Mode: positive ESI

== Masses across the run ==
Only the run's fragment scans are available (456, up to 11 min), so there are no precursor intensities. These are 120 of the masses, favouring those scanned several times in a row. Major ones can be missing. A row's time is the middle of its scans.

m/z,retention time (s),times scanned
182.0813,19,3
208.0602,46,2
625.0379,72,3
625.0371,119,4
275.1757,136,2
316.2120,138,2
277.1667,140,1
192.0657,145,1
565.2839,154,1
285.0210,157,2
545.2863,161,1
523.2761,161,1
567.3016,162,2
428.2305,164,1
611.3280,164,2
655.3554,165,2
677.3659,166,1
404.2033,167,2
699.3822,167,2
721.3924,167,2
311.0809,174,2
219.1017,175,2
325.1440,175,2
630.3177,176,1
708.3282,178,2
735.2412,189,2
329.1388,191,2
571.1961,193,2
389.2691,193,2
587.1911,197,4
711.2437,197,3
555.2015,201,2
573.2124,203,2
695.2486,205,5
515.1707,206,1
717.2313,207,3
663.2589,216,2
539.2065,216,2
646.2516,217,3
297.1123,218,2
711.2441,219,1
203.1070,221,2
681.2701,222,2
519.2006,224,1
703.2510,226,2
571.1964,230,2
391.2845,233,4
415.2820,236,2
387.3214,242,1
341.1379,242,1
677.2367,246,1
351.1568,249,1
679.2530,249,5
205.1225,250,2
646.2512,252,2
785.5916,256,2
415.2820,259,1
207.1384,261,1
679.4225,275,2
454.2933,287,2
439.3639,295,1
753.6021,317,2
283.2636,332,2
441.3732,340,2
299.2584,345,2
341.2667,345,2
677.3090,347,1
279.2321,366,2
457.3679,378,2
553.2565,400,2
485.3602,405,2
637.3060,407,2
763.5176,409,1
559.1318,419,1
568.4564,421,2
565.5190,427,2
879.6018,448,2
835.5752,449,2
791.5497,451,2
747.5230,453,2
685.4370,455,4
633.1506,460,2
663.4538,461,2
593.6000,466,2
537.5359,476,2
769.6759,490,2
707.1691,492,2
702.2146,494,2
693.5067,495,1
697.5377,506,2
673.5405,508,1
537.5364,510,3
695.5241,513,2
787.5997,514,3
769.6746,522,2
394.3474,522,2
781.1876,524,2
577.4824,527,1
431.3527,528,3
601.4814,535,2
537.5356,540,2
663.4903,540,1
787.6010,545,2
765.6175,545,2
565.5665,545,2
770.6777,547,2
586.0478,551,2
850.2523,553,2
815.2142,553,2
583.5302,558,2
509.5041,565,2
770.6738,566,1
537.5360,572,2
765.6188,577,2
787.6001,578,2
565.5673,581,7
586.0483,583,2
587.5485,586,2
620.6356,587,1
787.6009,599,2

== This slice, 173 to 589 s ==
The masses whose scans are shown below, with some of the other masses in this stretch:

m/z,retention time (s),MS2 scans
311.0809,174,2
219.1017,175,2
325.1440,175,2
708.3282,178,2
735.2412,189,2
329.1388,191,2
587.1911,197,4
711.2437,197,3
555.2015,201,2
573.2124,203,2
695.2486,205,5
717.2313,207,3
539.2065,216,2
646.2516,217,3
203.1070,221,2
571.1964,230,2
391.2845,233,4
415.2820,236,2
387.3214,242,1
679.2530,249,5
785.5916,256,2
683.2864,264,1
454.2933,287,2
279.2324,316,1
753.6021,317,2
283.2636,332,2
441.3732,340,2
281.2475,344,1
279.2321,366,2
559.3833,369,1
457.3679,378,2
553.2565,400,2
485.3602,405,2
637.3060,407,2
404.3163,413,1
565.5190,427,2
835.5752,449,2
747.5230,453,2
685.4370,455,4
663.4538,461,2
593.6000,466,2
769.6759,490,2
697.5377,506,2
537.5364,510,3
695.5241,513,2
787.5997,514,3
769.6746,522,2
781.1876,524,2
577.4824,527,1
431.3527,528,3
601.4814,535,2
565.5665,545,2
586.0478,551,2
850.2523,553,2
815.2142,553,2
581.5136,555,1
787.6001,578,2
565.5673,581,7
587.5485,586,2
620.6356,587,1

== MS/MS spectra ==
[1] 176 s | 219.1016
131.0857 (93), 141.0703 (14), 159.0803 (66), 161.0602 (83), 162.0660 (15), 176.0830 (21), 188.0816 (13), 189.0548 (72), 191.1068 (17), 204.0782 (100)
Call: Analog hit: 3,4,5-Trimethoxycinnamic acid | COc1cc(C=CC(=O)O)cc(OC)c1OC | [M+H-H2O]+ | delta -1.9793 | +CH2 -O. Ion formula C13H15O3+. The scaffold is a hypothesis.
Fragment ions: 131.0857 C10H11+ (loss of C3H4O3) | 159.0803 C11H11O+ (loss of C2H4O2) | 161.0602 C10H9O2+ (loss of C3H6O) | 176.0830 C11H12O2+• | 189.0548 C11H9O3+ (loss of C2H6) | 191.1068 C12H15O2+ (loss of CO) | 204.0782 C12H12O3+•

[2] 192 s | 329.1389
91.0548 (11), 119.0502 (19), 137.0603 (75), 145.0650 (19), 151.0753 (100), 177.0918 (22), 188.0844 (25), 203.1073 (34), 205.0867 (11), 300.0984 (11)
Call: The ion is C19H21O5+. Confidence 0.99.
Fragment ions: 91.0548 C7H7+ | 119.0502 C8H7O+ | 137.0603 C8H9O2+ | 145.0650 C10H9O+ | 151.0753 C9H11O2+ | 177.0918 C11H13O2+ | 203.1073 C13H15O2+ | 205.0867 C12H13O3+

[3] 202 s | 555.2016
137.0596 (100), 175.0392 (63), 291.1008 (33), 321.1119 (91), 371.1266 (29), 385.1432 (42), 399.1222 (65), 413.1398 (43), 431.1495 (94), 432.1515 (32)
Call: Likely formula C33H30O8 ([M+H]+, ion C33H31O8+). Confidence 0.91.
Fragment ions: 137.0596 C8H9O2+ | 175.0392 C10H7O3+ | 291.1008 C19H15O3+ | 321.1119 C20H17O4+ | 385.1432 C25H21O4+ | 399.1222 C25H19O5+ | 413.1398 C26H21O5+ | 431.1495 C26H23O6+

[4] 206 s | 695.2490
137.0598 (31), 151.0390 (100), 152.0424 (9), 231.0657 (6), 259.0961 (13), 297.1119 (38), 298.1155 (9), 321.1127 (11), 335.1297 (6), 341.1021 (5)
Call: The ion is C40H39O11+. Confidence 0.95.
Fragment ions: 137.0598 C8H9O2+ | 151.0390 C8H7O3+ | 231.0657 C13H11O4+ | 259.0961 C15H15O4+ | 297.1119 C18H17O4+ | 321.1127 C20H17O4+ | 341.1021 C19H17O6+

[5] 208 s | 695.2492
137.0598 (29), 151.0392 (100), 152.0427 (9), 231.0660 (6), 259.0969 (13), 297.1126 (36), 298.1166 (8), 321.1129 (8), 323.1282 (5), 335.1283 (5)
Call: The ion is C40H39O11+. Confidence 0.95.
Fragment ions: 137.0598 C8H9O2+ | 151.0392 C8H7O3+ | 231.0660 C13H11O4+ | 259.0969 C15H15O4+ | 297.1126 C18H17O4+ | 321.1129 C20H17O4+ | 323.1282 C20H19O4+ | 335.1283 C21H19O4+

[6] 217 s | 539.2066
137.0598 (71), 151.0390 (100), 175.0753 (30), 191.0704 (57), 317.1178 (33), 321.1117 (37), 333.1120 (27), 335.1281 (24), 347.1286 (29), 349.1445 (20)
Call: Precursor ion composition C33H31O7+; no structure assigned.
Fragment ions: 137.0598 C8H9O2+ | 151.0390 C8H7O3+ | 175.0753 C11H11O2+ | 191.0704 C11H11O3+ | 317.1178 C21H17O3+ | 321.1117 C20H17O4+ | 333.1120 C21H17O4+ | 335.1281 C21H19O4+ | 347.1286 C22H19O4+ | 349.1445 C22H21O4+

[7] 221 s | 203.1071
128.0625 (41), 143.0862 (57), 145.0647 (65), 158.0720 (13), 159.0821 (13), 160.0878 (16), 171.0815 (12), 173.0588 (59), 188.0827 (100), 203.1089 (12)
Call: The ion is C13H15O2+. Confidence 1.00. Class: Naphthalenes.
Fragment ions: 128.0625 C10H8+• | 143.0862 C11H11+ (loss of C2H4O2) | 145.0647 C10H9O+ (loss of C3H6O) | 158.0720 C11H10O+• | 160.0878 C11H12O+• | 171.0815 C12H11O+ (loss of CH4O) | 188.0827 C12H12O2+• | 203.1089 C13H15O2+ precursor

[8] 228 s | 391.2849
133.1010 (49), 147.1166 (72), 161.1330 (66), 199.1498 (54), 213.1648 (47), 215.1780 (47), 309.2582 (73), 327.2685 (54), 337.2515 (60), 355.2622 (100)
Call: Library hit: 12-Ketolithocholic acid; C24H38O4; [M+H]+; CC(CCC(=O)O)C1CCC2C3CCC4CC(O)CCC4(C)C3CC(=O)C12C. Compound class: Lipids and lipid-like molecules / Steroids and steroid derivatives.
Fragment ions: 133.1010 C10H13+ | 147.1166 C11H15+ | 161.1330 C12H17+ | 213.1648 C16H21+ | 309.2582 C23H33+ | 327.2685 C23H35O+ (loss of CH2O2 + H2O)

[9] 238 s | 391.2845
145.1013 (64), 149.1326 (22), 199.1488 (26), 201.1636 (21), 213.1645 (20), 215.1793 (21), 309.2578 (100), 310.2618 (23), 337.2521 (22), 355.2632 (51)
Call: C24H38O4, seen as [M+H]+. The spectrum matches 12-Ketolithocholic acid, CC(CCC(=O)O)C1CCC2C3CCC4CC(O)CCC4(C)C3CC(=O)C12C (MSI level 2).
Fragment ions: 145.1013 C11H13+ | 149.1326 C11H17+ | 199.1488 C15H19+ | 201.1636 C15H21+ | 213.1645 C16H21+ | 215.1793 C16H23+ | 309.2578 C23H33+ | 337.2521 C24H33O+ (loss of 3 H2O) | 355.2632 C24H35O2+ (loss of 2 H2O)

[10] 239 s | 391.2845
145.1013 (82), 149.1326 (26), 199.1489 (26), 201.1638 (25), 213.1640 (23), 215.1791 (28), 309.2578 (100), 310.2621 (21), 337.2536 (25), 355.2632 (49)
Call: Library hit: 12-Ketolithocholic acid; C24H38O4; [M+H]+; CC(CCC(=O)O)C1CCC2C3CCC4CC(O)CCC4(C)C3CC(=O)C12C. Compound class: Lipids and lipid-like molecules > Steroids and steroid derivatives.
Fragment ions: 145.1013 C11H13+ | 149.1326 C11H17+ | 199.1489 C15H19+ | 201.1638 C15H21+ | 213.1640 C16H21+ | 215.1791 C16H23+ | 309.2578 C23H33+ | 337.2536 C24H33O+ (loss of 3 H2O) | 355.2632 C24H35O2+ (loss of 2 H2O)

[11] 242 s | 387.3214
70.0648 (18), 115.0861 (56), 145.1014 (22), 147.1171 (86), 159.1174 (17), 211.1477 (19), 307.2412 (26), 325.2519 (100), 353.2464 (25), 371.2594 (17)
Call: Fragments with one fitting formula: 159.1174 C12H15+, 147.1171 C11H15+, 145.1014 C11H13+, 70.0648 C4H8N+. Possible markers: 70.0648 (proline immonium).

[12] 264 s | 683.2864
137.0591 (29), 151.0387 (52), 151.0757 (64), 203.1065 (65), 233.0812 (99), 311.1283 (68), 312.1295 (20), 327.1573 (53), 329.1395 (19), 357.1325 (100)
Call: Fragments with one fitting formula: 151.0757 C9H11O2+, 151.0387 C8H7O3+.

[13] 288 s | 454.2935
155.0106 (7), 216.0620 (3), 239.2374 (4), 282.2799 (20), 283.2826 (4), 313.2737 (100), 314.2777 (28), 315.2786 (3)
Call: LPE 16:0, C21H44NO7P, [M+H]+; lysophosphatidylethanolamine by its class-specific fragments.
Fragment ions: 155.0106 C3H8O5P+ | 282.2799 C18H36NO+ | 313.2737 C19H37O3+

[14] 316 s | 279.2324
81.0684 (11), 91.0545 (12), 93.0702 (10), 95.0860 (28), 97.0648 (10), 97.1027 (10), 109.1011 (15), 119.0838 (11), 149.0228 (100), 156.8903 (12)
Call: The ion is C18H31O2+. This scan alone may not settle the call. Much of the strong signal is not assigned to this ion.

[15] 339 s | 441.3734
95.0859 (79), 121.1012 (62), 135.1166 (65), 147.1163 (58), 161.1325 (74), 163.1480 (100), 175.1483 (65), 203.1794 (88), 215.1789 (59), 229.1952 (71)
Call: C30H48O2, seen as [M+H]+. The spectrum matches Soyaspongenol C, CC1(C)C=CC2(C)CCC3(C)C(=CCC4C5(C)CCC(O)C(C)(CO)C5CCC43C)C2C1 (MSI level 2). (Prenol lipids).
Fragment ions: 95.0859 C7H11+ | 121.1012 C9H13+ | 135.1166 C10H15+ | 147.1163 C11H15+ | 161.1325 C12H17+ | 163.1480 C12H19+ | 175.1483 C13H19+ | 203.1794 C15H23+ | 215.1789 C16H23+ | 229.1952 C17H25+

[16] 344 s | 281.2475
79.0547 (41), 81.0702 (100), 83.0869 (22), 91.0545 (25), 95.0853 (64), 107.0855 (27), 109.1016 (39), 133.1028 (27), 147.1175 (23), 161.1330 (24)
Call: A weak lead: FA 18:1;O, C18H34O3, [M+H-H2O]+. Confidence 0.57.
Fragment ions: 79.0547 C6H7+ | 81.0702 C6H9+ | 91.0545 C7H7+ | 95.0853 C7H11+ | 107.0855 C8H11+ | 109.1016 C8H13+ | 147.1175 C11H15+

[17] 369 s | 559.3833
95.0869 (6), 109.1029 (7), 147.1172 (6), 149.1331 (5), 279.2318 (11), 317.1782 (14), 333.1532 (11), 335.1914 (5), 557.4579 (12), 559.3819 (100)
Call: Fragments with one fitting formula: 149.1331 C11H17+, 147.1172 C11H15+.

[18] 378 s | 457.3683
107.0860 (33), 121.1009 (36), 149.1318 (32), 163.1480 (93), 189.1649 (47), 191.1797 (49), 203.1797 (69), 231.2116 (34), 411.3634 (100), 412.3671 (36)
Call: Likely formula C30H48O3 ([M+H]+, ion C30H49O3+). Confidence 0.94. Class: Prenol lipids.
Fragment ions: 107.0860 C8H11+ | 121.1009 C9H13+ | 149.1318 C11H17+ | 163.1480 C12H19+ | 189.1649 C14H21+ | 191.1797 C14H23+ | 203.1797 C15H23+ | 231.2116 C17H27+ | 411.3634 C29H47O+ (loss of CH2O2)

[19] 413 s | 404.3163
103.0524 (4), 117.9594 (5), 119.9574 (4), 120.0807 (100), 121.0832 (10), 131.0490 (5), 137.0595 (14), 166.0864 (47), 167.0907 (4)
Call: Likely Phe-C16:0, CCCCCCCCCCCCCCCC(=O)NC(Cc1ccccc1)C(=O)O or a close isomer (C25H41NO3, [M+H]+). Confidence 0.87. Class: Carboxylic acids and derivatives.
Fragment ions: 120.0807 C8H10N+ | 131.0490 C9H7O+ | 137.0595 C8H9O2+ | 166.0864 C9H12NO2+

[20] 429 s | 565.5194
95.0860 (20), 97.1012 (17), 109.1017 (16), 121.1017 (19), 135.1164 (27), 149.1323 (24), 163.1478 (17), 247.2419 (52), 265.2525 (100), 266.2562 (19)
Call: The ion is C36H69O4+. Confidence 1.00. Class: Fatty Acyls.
Fragment ions: 95.0860 C7H11+ | 97.1012 C7H13+ | 109.1017 C8H13+ | 121.1017 C9H13+ | 135.1164 C10H15+ | 149.1323 C11H17+ | 163.1478 C12H19+ | 247.2419 C18H31+ | 265.2525 C18H33O+

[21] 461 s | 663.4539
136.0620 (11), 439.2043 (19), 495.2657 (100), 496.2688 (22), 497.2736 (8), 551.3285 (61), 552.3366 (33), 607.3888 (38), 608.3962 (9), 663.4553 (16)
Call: Tris(2,4-di-tert-butylphenyl)phosphate, C42H63O4P, [M+H]+, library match (level 2). SMILES CC(C)(C)c1ccc(OP(=O)(Oc2ccc(C(C)(C)C)cc2C(C)(C)C)Oc2ccc(C(C)(C)C)cc2C(C)(C)C)c(C(C)(C)C)c1. Compound class: Organic acids and derivatives > Organic phosphoric acids and derivatives.
Fragment ions: 439.2043 C26H32O4P+ | 495.2657 C30H40O4P+ | 551.3285 C34H48O4P+ | 552.3366 C34H49O4P+• | 663.4553 C42H64O4P+ precursor

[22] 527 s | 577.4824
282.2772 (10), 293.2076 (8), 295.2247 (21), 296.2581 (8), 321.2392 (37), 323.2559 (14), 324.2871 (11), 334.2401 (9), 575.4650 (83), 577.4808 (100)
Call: Tentative composition C34H66NaO5+.

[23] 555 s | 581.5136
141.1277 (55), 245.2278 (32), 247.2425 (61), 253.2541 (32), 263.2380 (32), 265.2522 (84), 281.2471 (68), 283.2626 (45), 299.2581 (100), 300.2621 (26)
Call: Tentative composition C36H69O5+. Another ion of the same compound would help confirm this. Confidence 0.87.
Fragment ions: 141.1277 C9H17O+ | 247.2425 C18H31+ | 263.2380 C18H31O+ | 265.2522 C18H33O+ | 281.2471 C18H33O2+ | 283.2626 C18H35O2+ | 299.2581 C18H35O3+

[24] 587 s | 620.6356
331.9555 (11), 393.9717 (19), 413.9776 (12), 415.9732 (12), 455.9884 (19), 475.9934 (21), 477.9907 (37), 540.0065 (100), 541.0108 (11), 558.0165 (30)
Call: Reads as inorganic or metal-containing ion. Confidence 0.80.

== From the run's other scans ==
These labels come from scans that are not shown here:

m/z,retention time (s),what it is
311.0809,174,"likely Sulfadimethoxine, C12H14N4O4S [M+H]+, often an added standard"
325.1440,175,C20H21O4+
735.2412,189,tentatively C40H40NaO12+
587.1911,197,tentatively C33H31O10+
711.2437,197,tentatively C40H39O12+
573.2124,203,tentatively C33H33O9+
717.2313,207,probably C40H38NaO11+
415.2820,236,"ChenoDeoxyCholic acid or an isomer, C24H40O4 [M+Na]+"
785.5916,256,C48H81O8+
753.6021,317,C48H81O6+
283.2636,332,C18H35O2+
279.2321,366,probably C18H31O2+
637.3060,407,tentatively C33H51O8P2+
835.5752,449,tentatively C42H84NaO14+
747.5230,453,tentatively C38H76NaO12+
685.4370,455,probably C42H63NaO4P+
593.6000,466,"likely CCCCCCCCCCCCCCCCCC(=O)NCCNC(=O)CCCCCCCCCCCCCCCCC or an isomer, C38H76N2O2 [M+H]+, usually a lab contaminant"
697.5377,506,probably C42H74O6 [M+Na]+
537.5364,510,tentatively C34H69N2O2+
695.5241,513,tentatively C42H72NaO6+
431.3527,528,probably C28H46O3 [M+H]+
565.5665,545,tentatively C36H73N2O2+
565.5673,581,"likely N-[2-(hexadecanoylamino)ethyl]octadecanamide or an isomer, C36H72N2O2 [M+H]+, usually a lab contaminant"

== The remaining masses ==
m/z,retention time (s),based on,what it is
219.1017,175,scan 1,C13H15O3+
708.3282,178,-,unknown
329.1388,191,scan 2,C19H21O5+
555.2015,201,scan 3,probably C33H30O8 [M+H]+
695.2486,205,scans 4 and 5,C40H39O11+
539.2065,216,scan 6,C33H31O7+
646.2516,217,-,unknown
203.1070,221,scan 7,C13H15O2+
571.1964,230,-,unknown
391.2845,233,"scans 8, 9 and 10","putatively 12-Ketolithocholic acid, C24H38O4 [M+H]+"
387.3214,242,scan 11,unknown
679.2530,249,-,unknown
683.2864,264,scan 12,unknown
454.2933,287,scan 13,"LPE 16:0, C21H44NO7P [M+H]+"
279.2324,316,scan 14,probably C18H31O2+ (the spectrum may be mixed)
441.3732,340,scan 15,"putatively Soyaspongenol C, C30H48O2 [M+H]+"
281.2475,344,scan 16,"tentatively FA 18:1;O, C18H34O3 [M+H-H2O]+"
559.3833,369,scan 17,unknown
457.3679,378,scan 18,probably C30H48O3 [M+H]+
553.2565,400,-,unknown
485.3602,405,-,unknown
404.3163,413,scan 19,"likely Phe-C16:0 or an isomer, C25H41NO3 [M+H]+"
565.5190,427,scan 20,C36H69O4+
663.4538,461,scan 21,"putatively Tris(2,4-di-tert-butylphenyl)phosphate, C42H63O4P [M+H]+, usually a lab contaminant"
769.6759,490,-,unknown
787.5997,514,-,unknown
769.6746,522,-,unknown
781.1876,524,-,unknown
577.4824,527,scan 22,tentatively C34H66NaO5+
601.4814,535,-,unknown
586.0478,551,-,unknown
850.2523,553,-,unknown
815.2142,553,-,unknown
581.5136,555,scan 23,tentatively C36H69O5+
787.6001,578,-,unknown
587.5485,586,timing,"probably [M+Na]+ of the molecule that gives 565.5673 (likely N-[2-(hexadecanoylamino)ethyl]octadecanamide or an isomer), usually a lab contaminant"
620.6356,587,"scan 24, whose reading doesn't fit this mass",unknown

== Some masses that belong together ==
- At 581 s, 2 masses probably come from one molecule, likely N-[2-(hexadecanoylamino)ethyl]octadecanamide or an isomer (C36H72N2O2), usually a lab contaminant: 565.5673 [M+H]+ and 587.5485 [M+Na]+.